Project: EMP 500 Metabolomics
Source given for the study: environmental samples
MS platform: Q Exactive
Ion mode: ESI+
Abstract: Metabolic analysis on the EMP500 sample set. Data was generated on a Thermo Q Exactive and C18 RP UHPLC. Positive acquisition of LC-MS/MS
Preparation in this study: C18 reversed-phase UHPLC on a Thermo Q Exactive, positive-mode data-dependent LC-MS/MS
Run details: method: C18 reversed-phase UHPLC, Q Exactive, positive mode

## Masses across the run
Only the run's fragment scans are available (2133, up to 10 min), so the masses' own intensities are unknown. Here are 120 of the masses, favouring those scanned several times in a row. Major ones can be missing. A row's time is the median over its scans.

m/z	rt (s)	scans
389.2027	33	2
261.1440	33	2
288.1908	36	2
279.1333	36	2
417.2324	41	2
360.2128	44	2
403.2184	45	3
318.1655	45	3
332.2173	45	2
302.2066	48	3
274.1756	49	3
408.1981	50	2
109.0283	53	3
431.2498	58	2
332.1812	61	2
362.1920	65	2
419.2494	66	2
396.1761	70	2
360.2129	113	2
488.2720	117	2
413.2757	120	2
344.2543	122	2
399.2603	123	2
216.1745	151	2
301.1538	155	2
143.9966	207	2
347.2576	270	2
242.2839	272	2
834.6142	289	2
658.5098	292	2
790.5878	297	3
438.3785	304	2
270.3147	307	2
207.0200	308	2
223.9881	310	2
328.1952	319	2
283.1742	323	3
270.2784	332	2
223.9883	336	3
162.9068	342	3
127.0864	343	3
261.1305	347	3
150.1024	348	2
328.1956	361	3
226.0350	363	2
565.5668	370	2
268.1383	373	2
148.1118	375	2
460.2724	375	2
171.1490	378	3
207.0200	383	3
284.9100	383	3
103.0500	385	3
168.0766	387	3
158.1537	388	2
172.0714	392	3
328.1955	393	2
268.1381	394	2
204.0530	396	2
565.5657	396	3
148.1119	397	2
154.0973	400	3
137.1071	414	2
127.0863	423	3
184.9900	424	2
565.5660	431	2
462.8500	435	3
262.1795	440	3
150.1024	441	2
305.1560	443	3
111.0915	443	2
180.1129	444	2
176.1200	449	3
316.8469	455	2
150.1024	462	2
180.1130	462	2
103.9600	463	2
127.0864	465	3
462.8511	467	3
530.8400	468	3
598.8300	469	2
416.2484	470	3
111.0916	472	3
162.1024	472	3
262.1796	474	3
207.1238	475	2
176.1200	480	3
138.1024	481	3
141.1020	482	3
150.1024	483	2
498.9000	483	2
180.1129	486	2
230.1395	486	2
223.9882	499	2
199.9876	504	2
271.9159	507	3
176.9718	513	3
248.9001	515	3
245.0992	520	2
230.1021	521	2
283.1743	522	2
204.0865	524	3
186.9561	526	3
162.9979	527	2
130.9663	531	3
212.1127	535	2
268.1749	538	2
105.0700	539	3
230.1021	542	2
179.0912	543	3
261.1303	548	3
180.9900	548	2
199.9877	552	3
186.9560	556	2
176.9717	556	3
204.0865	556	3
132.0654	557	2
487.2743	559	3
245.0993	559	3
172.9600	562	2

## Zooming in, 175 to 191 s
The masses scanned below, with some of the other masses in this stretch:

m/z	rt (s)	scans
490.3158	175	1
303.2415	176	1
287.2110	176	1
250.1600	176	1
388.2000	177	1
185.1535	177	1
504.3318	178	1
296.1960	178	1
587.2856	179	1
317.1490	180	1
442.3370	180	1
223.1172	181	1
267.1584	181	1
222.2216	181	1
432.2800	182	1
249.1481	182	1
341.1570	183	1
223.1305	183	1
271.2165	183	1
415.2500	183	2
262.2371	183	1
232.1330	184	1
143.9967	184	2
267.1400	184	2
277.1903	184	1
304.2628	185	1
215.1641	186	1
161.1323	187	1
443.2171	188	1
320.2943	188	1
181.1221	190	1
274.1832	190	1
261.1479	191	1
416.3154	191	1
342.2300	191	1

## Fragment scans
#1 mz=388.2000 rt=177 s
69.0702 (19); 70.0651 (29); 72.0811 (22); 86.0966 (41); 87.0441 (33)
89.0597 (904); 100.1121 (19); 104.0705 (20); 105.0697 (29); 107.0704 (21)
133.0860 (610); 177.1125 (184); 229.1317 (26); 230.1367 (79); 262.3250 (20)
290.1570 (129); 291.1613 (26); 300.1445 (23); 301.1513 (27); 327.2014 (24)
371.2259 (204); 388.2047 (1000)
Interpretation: Fragments with one fitting formula: 133.0860 C6H13O3+, 89.0597 C4H9O2+.

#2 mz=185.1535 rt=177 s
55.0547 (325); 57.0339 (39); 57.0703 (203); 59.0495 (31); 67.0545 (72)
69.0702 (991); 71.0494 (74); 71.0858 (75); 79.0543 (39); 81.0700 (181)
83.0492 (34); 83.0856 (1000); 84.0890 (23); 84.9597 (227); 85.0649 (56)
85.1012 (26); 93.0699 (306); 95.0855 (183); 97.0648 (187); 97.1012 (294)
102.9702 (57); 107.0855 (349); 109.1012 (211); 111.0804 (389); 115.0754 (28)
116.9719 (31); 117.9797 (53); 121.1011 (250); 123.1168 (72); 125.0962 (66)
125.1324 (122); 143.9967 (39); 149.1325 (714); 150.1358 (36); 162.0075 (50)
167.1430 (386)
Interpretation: Likely delta-Undecalactone, CCCCCCC1CCCC(=O)O1 or a close isomer (C11H20O2, [M+H]+).
Chance of each structure: delta-Undecalactone, CCCCCCC1CCCC(=O)O1 as [M+H]+ 31%; 11-hydroxyundecanoic acid, O=C(O)CCCCCCCCCCO as [M+H-H2O]+ 6%; CCCCCCC1(C)CCC(=O)O1 as [M+H]+ 4%; something else 59%
Annotated peaks: m/z 167.1430 C11H19O+ (H2O lost); m/z 149.1325 C11H17+ (2 H2O lost); m/z 125.1324 C9H17+ (C2H4O2 lost); m/z 125.0962 C8H13O+ (C3H8O lost); m/z 123.1168 C9H15+ (C2H6O2 lost); m/z 121.1011 C9H13+; m/z 111.0804 C7H11O+ (C4H10O lost); m/z 109.1012 C8H13+ (C3H8O2 lost); m/z 107.0855 C8H11+; m/z 97.1012 C7H13+ (C4H8O2 lost); m/z 97.0648 C6H9O+ (C5H12O lost); m/z 95.0855 C7H11+ (C4H10O2 lost); m/z 93.0699 C7H9+; m/z 85.0649 C5H9O+; m/z 83.0856 C6H11+; m/z 81.0700 C6H9+; m/z 71.0858 C5H11+; m/z 71.0494 C4H7O+; m/z 69.0702 C5H9+; m/z 67.0545 C5H7+; m/z 57.0703 C4H9+; m/z 55.0547 C4H7+

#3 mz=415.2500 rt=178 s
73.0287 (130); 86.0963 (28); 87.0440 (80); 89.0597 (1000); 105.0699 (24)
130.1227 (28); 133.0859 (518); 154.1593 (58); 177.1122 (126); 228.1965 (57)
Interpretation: Fragments with one fitting formula: 154.1593 C10H20N+, 133.0859 C6H13O3+, 89.0597 C4H9O2+, 87.0440 C4H7O2+, 73.0287 C3H5O2+.

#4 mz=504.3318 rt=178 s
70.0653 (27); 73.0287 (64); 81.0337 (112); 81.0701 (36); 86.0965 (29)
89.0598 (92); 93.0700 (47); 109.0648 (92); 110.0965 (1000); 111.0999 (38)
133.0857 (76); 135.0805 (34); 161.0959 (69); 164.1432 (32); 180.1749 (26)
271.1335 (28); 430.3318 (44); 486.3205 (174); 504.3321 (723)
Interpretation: The ion is C29H46NO6+.
Annotated peaks: m/z 504.3321 C29H46NO6+ precursor; m/z 486.3205 C29H44NO5+ (H2O lost); m/z 430.3318 C27H44NO3+ (C2H2O3 lost); m/z 161.0959 C11H13O+; m/z 110.0965 C7H12N+; m/z 109.0648 C7H9O+; m/z 93.0700 C7H9+; m/z 81.0337 C5H5O+; m/z 73.0287 C3H5O2+

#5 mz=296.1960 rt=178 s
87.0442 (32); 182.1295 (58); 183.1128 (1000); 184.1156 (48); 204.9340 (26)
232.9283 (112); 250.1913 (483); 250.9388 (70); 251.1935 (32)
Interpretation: Ion C15H26N3O3+, likely [M+H]+ of C15H25N3O3; structure open.
Chance of each structure for C15H25N3O3 [M+H]+: CNC(=O)C1(N2CCCC2C(=O)N2CCCCC2)COC1 12%; something else 88%
Annotated peaks: m/z 250.1913 C14H24N3O+ (CH2O2 lost); m/z 183.1128 C9H15N2O2+; m/z 182.1295 C9H16N3O+

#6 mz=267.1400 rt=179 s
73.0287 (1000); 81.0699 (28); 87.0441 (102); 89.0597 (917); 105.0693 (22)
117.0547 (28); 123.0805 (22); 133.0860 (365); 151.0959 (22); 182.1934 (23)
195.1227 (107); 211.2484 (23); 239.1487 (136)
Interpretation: Fragments with one fitting formula: 89.0597 C4H9O2+, 87.0441 C4H7O2+, 73.0287 C3H5O2+.

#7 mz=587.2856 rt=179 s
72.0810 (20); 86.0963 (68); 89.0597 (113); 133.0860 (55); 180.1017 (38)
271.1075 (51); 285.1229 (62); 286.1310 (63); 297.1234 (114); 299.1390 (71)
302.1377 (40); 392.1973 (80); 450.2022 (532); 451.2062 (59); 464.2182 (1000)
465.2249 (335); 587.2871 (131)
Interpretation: Ion C33H39N4O6+, likely [M+H]+ of C33H38N4O6; structure open. Class: Tetrapyrroles and derivatives.
Annotated peaks: m/z 587.2871 C33H39N4O6+ precursor; m/z 464.2182 C26H30N3O5+; m/z 450.2022 C25H28N3O5+; m/z 392.1973 C23H26N3O3+; m/z 299.1390 C17H19N2O3+; m/z 297.1234 C17H17N2O3+; m/z 285.1229 C16H17N2O3+; m/z 271.1075 C15H15N2O3+; m/z 86.0963 C5H12N+

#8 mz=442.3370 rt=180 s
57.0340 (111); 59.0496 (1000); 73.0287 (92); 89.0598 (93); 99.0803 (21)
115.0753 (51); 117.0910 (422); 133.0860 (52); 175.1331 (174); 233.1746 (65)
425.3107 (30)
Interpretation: Likely PPG (7), CC(O)COC(C)COC(C)COC(C)COC(C)COC(C)COC(C)CO (C21H44O8, [M+NH4]+). Class: Organooxygen compounds.
Chance of each structure for C21H44O8 [M+NH4]+: PPG (7), CC(O)COC(C)COC(C)COC(C)COC(C)COC(C)COC(C)CO 85%; CC(O)COCC(C)OCC(C)OCC(C)OCC(C)OCC(C)OCC(C)O 3%; something else 12%
Annotated peaks: m/z 233.1746 C12H25O4+; m/z 175.1331 C9H19O3+; m/z 133.0860 C6H13O3+; m/z 117.0910 C6H13O2+; m/z 115.0753 C6H11O2+; m/z 89.0598 C4H9O2+; m/z 73.0287 C3H5O2+; m/z 59.0496 C3H7O+; m/z 57.0340 C3H5O+

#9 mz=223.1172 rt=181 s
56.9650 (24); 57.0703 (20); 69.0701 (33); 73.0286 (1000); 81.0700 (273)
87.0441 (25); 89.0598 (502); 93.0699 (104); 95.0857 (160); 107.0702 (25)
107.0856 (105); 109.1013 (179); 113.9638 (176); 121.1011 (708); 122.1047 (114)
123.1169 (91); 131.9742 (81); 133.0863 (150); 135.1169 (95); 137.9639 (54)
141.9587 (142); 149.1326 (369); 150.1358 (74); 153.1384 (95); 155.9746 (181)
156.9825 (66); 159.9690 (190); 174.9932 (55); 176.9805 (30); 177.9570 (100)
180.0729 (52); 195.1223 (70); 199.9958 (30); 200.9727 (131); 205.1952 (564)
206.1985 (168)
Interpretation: Ion formula probably C9H19O6+.

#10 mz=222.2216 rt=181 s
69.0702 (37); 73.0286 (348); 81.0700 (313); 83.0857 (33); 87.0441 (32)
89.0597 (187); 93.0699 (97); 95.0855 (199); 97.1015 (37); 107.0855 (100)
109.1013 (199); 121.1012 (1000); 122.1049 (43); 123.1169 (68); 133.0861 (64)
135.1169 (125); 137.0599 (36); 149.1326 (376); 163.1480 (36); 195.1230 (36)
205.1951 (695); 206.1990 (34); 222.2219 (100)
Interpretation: The ion is C15H28N+.
Annotated peaks: m/z 222.2219 C15H28N+ precursor; m/z 205.1951 C15H25+ (NH3 lost); m/z 149.1326 C11H17+ (C4H11N lost); m/z 135.1169 C10H15+ (C5H13N lost); m/z 123.1169 C9H15+ (C6H13N lost); m/z 121.1012 C9H13+; m/z 109.1013 C8H13+; m/z 107.0855 C8H11+; m/z 95.0855 C7H11+; m/z 93.0699 C7H9+; m/z 81.0700 C6H9+

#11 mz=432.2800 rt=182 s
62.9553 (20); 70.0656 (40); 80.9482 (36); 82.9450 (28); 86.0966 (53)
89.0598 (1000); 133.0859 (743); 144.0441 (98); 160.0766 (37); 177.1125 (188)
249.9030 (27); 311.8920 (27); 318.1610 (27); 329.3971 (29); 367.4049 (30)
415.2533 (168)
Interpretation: Likely Nonaethylene glycol, OCCOCCOCCOCCOCCOCCOCCOCCOCCO (C18H38O10, [M+NH4]+). Class: Organooxygen compounds.
Chance of each structure for C18H38O10 [M+NH4]+: Nonaethylene glycol, OCCOCCOCCOCCOCCOCCOCCOCCOCCO 86%; something else 14%
Annotated peaks: m/z 415.2533 C18H39O10+ (NH3 lost); m/z 177.1125 C8H17O4+; m/z 133.0859 C6H13O3+; m/z 89.0598 C4H9O2+

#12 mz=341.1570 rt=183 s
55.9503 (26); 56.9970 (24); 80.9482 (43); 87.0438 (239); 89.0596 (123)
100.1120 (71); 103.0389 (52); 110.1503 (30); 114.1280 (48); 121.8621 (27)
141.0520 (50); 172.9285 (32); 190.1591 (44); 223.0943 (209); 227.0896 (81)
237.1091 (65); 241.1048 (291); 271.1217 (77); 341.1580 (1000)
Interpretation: Ion C15H26NaO7+, likely [M+Na]+ of C15H26O7; structure open. This scan alone may not settle the call.
Annotated peaks: m/z 341.1580 C15H26NaO7+ precursor; m/z 241.1048 C10H18NaO5+; m/z 237.1091 C11H18NaO4+; m/z 227.0896 C9H16NaO5+; m/z 223.0943 C10H16NaO4+; m/z 141.0520 C5H10NaO3+; m/z 103.0389 C4H7O3+; m/z 89.0596 C4H9O2+; m/z 87.0438 C4H7O2+; m/z 56.9970 C2HO2+

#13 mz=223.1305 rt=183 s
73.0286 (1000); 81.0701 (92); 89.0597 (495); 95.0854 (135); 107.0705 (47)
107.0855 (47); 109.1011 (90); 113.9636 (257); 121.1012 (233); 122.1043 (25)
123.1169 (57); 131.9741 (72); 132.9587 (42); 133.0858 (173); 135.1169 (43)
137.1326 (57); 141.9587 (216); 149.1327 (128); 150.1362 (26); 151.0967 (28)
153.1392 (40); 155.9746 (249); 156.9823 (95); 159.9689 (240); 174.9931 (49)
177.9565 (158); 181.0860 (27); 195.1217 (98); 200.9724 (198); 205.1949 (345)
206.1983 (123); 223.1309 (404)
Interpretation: Fragments with one fitting formula: 137.1326 C10H17+, 123.1169 C9H15+, 109.1011 C8H13+, 95.0854 C7H11+, 89.0597 C4H9O2+, 81.0701 C6H9+, 73.0286 C3H5O2+.

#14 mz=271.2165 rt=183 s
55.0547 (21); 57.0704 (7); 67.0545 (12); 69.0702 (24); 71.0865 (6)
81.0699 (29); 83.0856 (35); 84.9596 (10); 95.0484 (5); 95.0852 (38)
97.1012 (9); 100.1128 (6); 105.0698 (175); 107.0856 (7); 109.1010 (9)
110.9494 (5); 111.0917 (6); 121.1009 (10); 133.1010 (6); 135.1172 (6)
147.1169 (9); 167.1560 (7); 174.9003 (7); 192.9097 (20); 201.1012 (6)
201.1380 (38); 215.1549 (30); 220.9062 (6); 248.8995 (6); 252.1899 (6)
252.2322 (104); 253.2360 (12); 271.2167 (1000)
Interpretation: Ion formula probably C18H27N2+.
Annotated peaks: m/z 271.2167 C18H27N2+ precursor; m/z 215.1549 C14H19N2+ (C4H8 lost); m/z 201.1380 C13H17N2+ (C5H10 lost); m/z 147.1169 C11H15+; m/z 121.1009 C9H13+; m/z 109.1010 C8H13+; m/z 105.0698 C8H9+; m/z 97.1012 C7H13+; m/z 95.0852 C7H11+; m/z 83.0856 C6H11+; m/z 81.0699 C6H9+; m/z 69.0702 C5H9+; m/z 67.0545 C5H7+; m/z 57.0704 C4H9+; m/z 55.0547 C4H7+

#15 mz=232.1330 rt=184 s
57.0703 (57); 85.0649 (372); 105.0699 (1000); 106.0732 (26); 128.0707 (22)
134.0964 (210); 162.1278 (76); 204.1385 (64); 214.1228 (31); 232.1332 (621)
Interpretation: The ion is C14H18NO2+.
Annotated peaks: m/z 232.1332 C14H18NO2+ precursor; m/z 204.1385 C13H18NO+ (CO lost); m/z 162.1278 C11H16N+ (C3H2O2 lost); m/z 134.0964 C9H12N+ (C5H6O2 lost); m/z 105.0699 C8H9+; m/z 85.0649 C5H9O+; m/z 57.0703 C4H9+

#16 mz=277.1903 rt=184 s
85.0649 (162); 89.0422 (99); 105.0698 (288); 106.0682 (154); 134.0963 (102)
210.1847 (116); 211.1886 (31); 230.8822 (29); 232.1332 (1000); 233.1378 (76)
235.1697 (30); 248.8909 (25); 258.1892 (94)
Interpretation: Ion C16H25N2O2+, likely [M+H]+ of C16H24N2O2; structure open.
Annotated peaks: m/z 232.1332 C14H18NO2+ (C2H7N lost); m/z 210.1847 C13H24NO+ (C3HNO lost); m/z 134.0963 C9H12N+; m/z 105.0698 C8H9+; m/z 85.0649 C5H9O+

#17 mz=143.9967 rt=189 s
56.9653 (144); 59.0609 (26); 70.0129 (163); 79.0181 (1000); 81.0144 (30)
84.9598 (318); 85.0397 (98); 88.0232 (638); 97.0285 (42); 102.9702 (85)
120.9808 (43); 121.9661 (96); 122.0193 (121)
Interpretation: Fragments with one fitting formula: 79.0181 C5H3O+.

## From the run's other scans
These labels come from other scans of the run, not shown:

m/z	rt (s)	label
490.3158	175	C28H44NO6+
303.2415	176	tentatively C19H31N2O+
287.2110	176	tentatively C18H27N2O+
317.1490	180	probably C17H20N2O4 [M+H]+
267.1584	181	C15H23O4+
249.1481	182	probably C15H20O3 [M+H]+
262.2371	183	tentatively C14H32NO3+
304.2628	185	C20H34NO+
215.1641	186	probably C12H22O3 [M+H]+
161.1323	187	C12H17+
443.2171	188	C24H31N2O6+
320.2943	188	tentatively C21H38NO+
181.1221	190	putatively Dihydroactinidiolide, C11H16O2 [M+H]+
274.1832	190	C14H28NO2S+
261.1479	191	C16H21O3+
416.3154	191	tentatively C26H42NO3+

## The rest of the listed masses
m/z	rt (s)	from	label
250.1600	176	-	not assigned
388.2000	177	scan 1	not assigned
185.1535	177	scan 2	likely delta-Undecalactone or an isomer, C11H20O2 [M+H]+
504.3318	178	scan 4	C29H46NO6+
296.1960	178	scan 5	probably C15H25N3O3 [M+H]+
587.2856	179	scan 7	probably C33H38N4O6 [M+H]+
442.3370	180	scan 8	likely PPG (7), C21H44O8 [M+NH4]+, usually a lab contaminant
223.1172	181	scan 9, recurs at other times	tentatively C9H19O6+ (perhaps background, or a peak's tail)
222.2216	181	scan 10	C15H28N+
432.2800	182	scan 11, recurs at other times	likely Nonaethylene glycol, C18H38O10 [M+NH4]+, usually a lab contaminant (perhaps background, or a peak's tail)
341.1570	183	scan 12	probably C15H26O7 [M+Na]+
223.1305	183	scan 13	not assigned
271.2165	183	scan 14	tentatively C18H27N2+
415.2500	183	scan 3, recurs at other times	not assigned (perhaps background, or a peak's tail)
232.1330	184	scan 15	C14H18NO2+
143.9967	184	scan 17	not assigned
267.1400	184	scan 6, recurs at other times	not assigned (perhaps background, or a peak's tail)
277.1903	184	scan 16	probably C16H24N2O2 [M+H]+
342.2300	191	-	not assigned